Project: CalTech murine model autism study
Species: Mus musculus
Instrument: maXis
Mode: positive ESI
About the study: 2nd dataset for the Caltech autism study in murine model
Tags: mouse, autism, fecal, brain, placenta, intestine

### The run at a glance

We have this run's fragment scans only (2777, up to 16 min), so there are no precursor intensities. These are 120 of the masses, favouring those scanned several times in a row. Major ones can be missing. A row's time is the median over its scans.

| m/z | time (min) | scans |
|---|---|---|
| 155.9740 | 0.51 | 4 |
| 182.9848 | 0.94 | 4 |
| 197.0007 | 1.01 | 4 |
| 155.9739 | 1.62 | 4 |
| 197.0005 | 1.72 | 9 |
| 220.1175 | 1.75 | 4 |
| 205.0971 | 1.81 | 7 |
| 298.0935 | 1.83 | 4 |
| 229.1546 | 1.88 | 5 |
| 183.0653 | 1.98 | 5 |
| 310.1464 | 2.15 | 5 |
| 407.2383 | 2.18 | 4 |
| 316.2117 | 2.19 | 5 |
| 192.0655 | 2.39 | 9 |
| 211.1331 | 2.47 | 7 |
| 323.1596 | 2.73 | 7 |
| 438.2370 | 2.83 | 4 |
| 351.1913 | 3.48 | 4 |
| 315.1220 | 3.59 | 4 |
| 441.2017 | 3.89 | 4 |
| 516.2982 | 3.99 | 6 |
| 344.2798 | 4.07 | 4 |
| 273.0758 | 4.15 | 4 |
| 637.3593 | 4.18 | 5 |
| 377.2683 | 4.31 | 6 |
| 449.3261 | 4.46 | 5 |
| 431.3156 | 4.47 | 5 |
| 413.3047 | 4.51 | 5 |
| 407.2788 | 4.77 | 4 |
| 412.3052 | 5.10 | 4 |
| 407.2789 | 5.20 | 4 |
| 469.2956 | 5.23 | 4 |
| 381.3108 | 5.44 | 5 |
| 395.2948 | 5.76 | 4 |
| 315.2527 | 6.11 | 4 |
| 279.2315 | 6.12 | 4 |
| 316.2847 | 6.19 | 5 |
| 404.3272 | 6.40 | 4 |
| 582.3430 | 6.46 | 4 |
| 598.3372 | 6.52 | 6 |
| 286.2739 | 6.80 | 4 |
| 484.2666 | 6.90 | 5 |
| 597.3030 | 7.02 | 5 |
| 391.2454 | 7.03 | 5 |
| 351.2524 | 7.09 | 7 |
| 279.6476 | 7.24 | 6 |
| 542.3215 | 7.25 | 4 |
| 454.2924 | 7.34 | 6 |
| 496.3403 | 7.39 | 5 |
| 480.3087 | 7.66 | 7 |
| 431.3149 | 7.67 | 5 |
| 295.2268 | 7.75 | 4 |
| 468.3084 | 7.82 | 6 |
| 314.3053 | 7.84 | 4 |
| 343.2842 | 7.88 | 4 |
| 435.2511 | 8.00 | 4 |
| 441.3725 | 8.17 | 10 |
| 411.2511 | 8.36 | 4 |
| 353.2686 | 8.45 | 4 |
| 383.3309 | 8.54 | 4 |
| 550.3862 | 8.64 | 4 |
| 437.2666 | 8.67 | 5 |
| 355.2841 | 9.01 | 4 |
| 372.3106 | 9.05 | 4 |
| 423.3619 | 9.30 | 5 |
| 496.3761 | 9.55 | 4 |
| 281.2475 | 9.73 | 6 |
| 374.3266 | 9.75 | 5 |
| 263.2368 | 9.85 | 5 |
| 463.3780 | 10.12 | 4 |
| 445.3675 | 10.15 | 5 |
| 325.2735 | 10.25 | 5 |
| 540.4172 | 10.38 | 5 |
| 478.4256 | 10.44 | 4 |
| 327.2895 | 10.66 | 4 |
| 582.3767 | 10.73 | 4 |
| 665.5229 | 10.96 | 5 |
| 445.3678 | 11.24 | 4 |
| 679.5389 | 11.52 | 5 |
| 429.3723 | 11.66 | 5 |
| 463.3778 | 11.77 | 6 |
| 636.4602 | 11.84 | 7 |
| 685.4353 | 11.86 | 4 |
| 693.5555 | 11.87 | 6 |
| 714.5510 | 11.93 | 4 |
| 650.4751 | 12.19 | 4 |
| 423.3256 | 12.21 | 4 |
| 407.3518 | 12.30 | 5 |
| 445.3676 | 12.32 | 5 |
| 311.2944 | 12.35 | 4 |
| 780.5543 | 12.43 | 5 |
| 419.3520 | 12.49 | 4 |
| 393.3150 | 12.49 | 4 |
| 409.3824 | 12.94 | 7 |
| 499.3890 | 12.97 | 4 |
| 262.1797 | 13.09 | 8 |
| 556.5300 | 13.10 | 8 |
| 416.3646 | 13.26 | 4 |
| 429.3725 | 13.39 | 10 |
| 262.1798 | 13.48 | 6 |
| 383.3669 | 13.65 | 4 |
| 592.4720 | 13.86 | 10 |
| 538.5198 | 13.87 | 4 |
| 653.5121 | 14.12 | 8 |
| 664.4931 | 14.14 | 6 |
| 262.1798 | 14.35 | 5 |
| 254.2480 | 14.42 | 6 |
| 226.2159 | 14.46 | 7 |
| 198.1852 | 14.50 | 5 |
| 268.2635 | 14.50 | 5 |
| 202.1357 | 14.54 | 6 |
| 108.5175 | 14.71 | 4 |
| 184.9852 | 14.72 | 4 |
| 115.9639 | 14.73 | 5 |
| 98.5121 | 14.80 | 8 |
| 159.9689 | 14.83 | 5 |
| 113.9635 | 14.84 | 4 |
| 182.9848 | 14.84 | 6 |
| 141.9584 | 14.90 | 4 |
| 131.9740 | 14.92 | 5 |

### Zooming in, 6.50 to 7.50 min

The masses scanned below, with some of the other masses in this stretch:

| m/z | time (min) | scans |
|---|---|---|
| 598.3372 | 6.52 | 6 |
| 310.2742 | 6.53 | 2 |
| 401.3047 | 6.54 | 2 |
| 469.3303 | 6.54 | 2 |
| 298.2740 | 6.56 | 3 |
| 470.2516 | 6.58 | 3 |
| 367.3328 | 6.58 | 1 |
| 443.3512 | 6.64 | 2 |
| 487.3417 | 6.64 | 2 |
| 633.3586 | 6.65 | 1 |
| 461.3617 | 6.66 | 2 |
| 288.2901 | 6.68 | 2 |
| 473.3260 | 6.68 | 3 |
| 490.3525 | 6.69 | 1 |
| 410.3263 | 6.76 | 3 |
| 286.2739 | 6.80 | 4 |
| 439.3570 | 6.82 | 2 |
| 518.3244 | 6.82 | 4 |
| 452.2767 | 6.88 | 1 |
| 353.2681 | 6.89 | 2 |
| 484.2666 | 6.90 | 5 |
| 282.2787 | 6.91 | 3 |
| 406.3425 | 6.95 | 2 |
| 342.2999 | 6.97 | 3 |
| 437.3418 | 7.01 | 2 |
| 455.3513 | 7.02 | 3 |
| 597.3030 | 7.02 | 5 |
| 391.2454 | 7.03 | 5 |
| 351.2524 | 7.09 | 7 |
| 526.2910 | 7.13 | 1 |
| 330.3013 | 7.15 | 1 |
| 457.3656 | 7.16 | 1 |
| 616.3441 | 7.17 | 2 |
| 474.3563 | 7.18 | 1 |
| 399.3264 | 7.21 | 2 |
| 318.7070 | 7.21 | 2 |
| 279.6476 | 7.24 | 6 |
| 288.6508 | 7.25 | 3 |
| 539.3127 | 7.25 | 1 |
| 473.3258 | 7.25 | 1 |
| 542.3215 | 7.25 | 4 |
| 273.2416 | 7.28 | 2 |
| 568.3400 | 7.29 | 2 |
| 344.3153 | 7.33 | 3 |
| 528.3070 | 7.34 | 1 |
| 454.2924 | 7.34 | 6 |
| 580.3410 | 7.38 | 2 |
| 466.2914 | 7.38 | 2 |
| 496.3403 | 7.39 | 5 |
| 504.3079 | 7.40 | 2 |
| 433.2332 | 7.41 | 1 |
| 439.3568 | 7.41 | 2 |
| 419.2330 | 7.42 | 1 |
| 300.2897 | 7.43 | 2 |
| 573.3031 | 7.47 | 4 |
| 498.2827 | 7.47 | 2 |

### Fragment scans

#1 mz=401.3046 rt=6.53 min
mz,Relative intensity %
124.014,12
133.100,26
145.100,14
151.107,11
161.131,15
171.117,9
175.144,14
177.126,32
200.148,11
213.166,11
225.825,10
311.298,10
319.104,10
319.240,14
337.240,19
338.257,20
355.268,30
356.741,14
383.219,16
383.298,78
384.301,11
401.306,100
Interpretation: Best ion formula, uncertain: C26H41O3+.

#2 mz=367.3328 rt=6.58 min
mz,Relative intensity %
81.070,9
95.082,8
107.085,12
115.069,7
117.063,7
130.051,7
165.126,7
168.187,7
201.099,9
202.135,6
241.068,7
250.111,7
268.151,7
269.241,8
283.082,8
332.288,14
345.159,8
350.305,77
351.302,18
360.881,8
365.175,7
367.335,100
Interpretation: By mass alone: 107.085 C8H11+, 81.070 C6H9+. Tentative formulas, best first: C22H43N2O2+, score 0.49. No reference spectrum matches.

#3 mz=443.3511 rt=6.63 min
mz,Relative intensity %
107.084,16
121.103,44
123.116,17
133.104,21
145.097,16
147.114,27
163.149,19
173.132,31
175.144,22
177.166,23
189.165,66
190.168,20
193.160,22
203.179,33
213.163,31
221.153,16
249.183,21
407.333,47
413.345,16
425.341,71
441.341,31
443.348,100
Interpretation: Losses from the precursor: H2O to 425.341. By mass alone: 173.132 C13H17+, 145.097 C6H13N2O2+, 123.116 C9H15+. Formula: undetermined. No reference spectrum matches.

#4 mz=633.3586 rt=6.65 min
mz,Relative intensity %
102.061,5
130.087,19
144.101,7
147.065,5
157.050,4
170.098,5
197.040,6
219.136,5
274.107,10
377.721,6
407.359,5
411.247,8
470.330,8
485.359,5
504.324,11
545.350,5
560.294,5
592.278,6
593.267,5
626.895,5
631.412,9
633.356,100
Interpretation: By mass alone: 157.050 C7H9O4+. Formula: undetermined. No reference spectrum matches.

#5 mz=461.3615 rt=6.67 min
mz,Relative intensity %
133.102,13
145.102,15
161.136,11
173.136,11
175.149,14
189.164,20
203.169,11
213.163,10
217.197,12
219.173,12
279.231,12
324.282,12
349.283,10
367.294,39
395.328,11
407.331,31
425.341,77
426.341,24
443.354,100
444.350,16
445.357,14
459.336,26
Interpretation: Losses from the precursor: 2 H2O to 425.341, 3 H2O to 407.331. Best ion formula, uncertain: C29H49O4+. A better scan would help confirm this.

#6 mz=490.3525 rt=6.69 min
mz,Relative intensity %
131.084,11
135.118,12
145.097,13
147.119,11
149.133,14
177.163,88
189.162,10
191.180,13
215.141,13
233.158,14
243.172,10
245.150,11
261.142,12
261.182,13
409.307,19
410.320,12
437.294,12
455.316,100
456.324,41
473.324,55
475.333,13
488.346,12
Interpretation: Losses from the precursor: H2O + NH3 to 455.316. Assigned product ions: 455.316 C29H43O4+, 191.180 C14H23+, 177.163 C13H21+, 149.133 C11H17+. Ion formula C29H48NO5+; adduct and structure open.

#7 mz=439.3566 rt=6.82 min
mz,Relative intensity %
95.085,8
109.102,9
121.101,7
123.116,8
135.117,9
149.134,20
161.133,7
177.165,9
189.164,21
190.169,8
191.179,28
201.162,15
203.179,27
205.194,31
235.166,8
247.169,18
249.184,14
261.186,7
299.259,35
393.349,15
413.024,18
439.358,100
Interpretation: Peaks explained: 205.194 C15H25+, 203.179 C15H23+, 191.179 C14H23+, 189.164 C14H21+. Ion formula C30H47O2+; adduct and structure open.
Ranked candidates: Oleanolic acid, CC1(C)CCC2(C(=O)O)CCC3(C)C(=CCC4C5(C)CCC(O)C(C)(C)C5CCC43C)C2C1 as [M+H-H2O]+ 0.10 | CC1(C)CCC2(C(=O)O)CCC3(C)C(=CCC4C5(C)CC=CC(C)(C)C5CCC43C)C2C1 as [M+H]+ 0.07 | Ursolic acid, CC1CCC2(C(=O)O)CCC3(C)C(=CCC4C5(C)CCC(O)C(C)(C)C5CCC43C)C2C1C as [M+H-H2O]+ 0.06 | Ursolic acid (Malol), CC1CC(C(=O)O)C2CCC3(C)C(=CCC4C5(C)CCC(O)C(C)(C)C5CCC43C)C2C1C as [M+H-H2O]+ 0.04 | Dulcioic acid, CC1C(C(=O)O)CCC2(C)CCC3(C)C(=CCC4C5(C)CCC(O)C(C)(C)C5CCC43C)C12 as [M+H-H2O]+ 0.03 | something else 0.70

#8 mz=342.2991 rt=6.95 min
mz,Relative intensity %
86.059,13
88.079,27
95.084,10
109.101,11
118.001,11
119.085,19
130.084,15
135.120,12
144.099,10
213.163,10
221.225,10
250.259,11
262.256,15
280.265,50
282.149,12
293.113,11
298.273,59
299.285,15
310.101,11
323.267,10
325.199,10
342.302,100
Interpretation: Ion formula C20H40NO3+; adduct and structure open. A better scan would help confirm this.

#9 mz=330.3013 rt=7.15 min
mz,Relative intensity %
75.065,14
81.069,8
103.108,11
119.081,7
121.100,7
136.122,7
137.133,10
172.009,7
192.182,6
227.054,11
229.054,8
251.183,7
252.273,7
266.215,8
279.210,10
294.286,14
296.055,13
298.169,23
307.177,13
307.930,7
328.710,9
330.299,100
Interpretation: Best ion formula, uncertain: C19H40NO3+. A better scan would help confirm this.

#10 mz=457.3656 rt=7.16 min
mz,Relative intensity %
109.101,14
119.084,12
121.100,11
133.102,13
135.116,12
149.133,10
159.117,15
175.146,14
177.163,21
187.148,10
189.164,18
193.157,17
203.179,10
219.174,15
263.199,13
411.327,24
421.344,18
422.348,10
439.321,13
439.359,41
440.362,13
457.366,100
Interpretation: Losses from the precursor: 2 H2O to 421.344. Assigned product ions: 439.359 C30H47O2+, 411.327 C28H43O2+, 219.174 C15H23O+, 189.164 C14H21+, 177.163 C13H21+, 159.117 C12H15+. Best ion formula, uncertain: C30H49O3+.

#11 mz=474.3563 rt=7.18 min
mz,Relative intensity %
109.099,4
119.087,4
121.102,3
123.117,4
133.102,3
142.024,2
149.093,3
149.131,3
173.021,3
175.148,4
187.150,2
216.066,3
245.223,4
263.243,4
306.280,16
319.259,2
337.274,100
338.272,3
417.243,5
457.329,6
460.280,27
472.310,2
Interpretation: Ion formula C29H48NO4+; adduct and structure open. A better scan would help confirm this.

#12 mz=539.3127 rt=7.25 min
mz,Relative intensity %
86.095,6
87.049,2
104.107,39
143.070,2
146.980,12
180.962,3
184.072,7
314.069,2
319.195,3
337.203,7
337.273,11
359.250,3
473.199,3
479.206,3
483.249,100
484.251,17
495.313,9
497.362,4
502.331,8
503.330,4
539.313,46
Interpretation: Losses from the precursor: C4H8 to 483.249. By mass alone: 104.107 C5H14NO+. Possible markers: 104.107 (choline). Formula: undetermined. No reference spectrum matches.

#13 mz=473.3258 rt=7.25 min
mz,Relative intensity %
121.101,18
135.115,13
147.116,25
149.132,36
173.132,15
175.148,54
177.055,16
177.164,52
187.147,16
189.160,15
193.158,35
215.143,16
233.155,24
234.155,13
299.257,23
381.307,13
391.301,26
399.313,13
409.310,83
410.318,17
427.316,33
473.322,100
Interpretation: Losses from the precursor: CH2O2 + H2O to 409.310. By mass alone: 173.132 C13H17+, 149.132 C11H17+, 121.101 C9H13+. Formula: undetermined. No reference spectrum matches.

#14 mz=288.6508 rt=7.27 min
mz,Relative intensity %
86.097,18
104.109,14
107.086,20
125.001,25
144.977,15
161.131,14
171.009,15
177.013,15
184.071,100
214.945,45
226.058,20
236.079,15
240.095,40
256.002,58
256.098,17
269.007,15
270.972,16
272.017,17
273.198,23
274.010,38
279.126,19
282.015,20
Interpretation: Formula: undetermined. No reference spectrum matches.

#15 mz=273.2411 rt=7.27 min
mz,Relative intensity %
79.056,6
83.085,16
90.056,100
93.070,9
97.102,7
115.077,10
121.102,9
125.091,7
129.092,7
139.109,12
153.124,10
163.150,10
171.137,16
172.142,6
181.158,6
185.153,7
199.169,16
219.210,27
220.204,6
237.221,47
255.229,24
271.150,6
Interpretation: Losses from the precursor: 2 H2O to 237.221, 3 H2O to 219.210. Best ion formula, uncertain: C16H33O3+. A better scan would help confirm this.

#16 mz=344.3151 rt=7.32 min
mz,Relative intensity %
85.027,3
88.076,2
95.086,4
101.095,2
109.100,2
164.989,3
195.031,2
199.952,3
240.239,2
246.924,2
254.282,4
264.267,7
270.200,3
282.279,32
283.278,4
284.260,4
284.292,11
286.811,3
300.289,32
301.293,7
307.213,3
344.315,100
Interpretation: Fragments: 300.289 C18H38NO2+, 282.279 C18H36NO+, 95.086 C7H11+. Ion formula C20H42NO3+; adduct and structure open.

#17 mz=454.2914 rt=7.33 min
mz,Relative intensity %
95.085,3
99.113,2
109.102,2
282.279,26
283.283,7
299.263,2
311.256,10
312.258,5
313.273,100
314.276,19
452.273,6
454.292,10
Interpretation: Peaks explained: 313.273 C19H37O3+, 282.279 C18H36NO+. lysophosphatidylethanolamine; LPE 16:0; C21H44NO7P; [M+H]+. Branching and the place of the chain on the backbone are not determined.

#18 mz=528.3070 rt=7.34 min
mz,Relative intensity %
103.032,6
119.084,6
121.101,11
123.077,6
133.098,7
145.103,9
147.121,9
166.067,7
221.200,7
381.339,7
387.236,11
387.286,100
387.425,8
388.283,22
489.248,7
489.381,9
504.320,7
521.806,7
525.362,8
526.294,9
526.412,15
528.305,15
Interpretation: Peaks explained: 388.283 C24H38NO3+, 121.101 C9H13+. Best ion formula, uncertain: C27H47NO7P+.

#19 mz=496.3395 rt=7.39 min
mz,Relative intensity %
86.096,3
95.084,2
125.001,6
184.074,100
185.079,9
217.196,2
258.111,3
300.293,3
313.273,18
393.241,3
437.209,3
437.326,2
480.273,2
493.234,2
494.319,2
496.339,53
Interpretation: Peaks explained: 313.273 C19H37O3+, 184.074 C5H15NO4P+, 125.001 C2H6O4P+. Ion formula C24H51NO7P+; adduct and structure open.

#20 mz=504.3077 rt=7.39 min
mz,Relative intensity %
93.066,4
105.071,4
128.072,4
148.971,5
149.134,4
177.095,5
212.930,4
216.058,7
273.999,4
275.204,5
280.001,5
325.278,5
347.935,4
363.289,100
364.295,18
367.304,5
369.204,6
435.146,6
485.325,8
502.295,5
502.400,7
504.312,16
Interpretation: Assigned ions: 369.204 C16H34O7P+, 363.289 C23H39O3+, 105.071 C8H9+. LPE 20:3, C25H46NO7P, [M+H]+; lysophosphatidylethanolamine by its class-specific fragments.

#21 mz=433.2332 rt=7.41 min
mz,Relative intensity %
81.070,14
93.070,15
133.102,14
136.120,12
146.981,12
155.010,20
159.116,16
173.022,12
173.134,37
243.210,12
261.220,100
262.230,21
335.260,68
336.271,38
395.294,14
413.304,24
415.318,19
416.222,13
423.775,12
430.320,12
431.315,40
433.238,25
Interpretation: By mass alone: 159.116 C12H15+, 93.070 C7H9+, 81.070 C6H9+. Formula: undetermined. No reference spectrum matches.

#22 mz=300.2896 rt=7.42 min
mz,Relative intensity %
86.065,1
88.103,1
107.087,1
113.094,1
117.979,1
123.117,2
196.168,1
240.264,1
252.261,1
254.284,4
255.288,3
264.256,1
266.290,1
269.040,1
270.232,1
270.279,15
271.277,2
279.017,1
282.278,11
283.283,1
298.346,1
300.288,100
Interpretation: Losses from the precursor: H2O to 282.278, CH2O to 270.279, CH2O2 to 254.284. Fragments: 282.278 C18H36NO+, 270.279 C17H36NO+, 254.284 C17H36N+, 123.117 C9H15+. Ion C18H38NO2+, likely [M+H]+ of C18H37NO2; structure open.

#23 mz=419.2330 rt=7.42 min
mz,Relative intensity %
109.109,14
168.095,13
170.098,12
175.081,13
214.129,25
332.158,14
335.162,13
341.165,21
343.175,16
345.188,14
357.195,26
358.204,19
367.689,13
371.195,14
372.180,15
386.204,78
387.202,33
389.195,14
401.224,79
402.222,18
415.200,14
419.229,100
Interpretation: Formula: undetermined. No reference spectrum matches.

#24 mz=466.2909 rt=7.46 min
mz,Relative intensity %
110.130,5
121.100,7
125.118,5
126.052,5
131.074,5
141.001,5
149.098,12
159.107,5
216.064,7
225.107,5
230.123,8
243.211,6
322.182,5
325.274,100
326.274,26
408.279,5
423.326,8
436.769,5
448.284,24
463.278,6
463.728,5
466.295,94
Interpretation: Peaks explained: 448.284 C22H43NO6P+, 325.274 C20H37O3+, 243.211 C18H27+, 216.064 C5H15NO6P+, 121.100 C9H13+. Lipid: LPE 17:1 (C22H44NO7P, [M+H]+).

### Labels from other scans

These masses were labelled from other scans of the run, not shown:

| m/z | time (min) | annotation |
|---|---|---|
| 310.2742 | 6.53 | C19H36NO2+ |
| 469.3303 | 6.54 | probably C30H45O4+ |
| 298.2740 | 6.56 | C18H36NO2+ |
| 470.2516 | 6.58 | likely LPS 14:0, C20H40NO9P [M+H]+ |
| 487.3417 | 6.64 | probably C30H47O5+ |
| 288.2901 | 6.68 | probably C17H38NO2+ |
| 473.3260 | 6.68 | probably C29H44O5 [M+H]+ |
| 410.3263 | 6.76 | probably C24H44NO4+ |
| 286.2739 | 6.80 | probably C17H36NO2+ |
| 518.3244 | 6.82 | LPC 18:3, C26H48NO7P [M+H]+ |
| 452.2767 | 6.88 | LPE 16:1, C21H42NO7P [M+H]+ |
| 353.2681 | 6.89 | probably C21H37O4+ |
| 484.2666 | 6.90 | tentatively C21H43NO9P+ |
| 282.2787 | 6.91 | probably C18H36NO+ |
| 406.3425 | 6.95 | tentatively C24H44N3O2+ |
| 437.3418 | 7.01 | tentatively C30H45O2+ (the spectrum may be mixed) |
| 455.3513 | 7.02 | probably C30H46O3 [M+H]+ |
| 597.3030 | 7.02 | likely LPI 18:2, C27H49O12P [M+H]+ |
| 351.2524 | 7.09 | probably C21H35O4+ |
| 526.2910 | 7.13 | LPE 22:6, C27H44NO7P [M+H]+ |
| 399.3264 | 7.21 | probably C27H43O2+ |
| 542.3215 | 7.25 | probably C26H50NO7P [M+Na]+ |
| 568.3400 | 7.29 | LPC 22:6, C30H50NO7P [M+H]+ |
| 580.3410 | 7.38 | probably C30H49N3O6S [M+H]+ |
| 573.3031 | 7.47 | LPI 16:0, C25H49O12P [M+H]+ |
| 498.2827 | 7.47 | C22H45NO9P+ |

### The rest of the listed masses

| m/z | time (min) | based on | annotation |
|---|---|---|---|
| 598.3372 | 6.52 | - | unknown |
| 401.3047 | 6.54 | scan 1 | tentatively C26H41O3+ |
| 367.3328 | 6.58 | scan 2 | unknown |
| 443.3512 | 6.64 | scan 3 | unknown |
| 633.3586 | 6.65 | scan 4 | unknown |
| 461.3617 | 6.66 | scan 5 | tentatively C29H49O4+ |
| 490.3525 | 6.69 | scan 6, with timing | probably [M+NH4]+ of the molecule that gives 473.3260 (C29H44O5) |
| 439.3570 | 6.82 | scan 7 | C30H47O2+ |
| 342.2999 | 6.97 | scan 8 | probably C20H40NO3+ |
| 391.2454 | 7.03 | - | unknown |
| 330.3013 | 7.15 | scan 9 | tentatively C19H40NO3+ |
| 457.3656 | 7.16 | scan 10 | tentatively C30H49O3+ |
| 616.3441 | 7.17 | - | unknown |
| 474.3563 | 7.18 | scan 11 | probably C29H48NO4+ |
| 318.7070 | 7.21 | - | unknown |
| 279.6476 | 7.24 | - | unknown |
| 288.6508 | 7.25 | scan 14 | unknown |
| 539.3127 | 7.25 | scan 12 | unknown |
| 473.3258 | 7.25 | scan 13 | unknown |
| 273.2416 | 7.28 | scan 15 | tentatively C16H33O3+ |
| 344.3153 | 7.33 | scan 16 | C20H42NO3+ |
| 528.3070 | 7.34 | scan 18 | tentatively C27H47NO7P+ |
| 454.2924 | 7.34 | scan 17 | LPE 16:0, C21H44NO7P [M+H]+ |
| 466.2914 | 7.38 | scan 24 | LPE 17:1, C22H44NO7P [M+H]+ |
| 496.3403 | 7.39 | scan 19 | C24H51NO7P+ |
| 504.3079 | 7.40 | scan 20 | LPE 20:3, C25H46NO7P [M+H]+ |
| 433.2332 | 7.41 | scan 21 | unknown |
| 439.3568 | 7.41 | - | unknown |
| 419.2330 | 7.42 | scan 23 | unknown |
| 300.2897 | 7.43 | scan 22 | probably C18H37NO2 [M+H]+ |

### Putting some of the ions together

- At 6.68 min, 2 masses probably come from one molecule, C29H44O5: 473.3260 [M+H]+ and 490.3525 [M+NH4]+.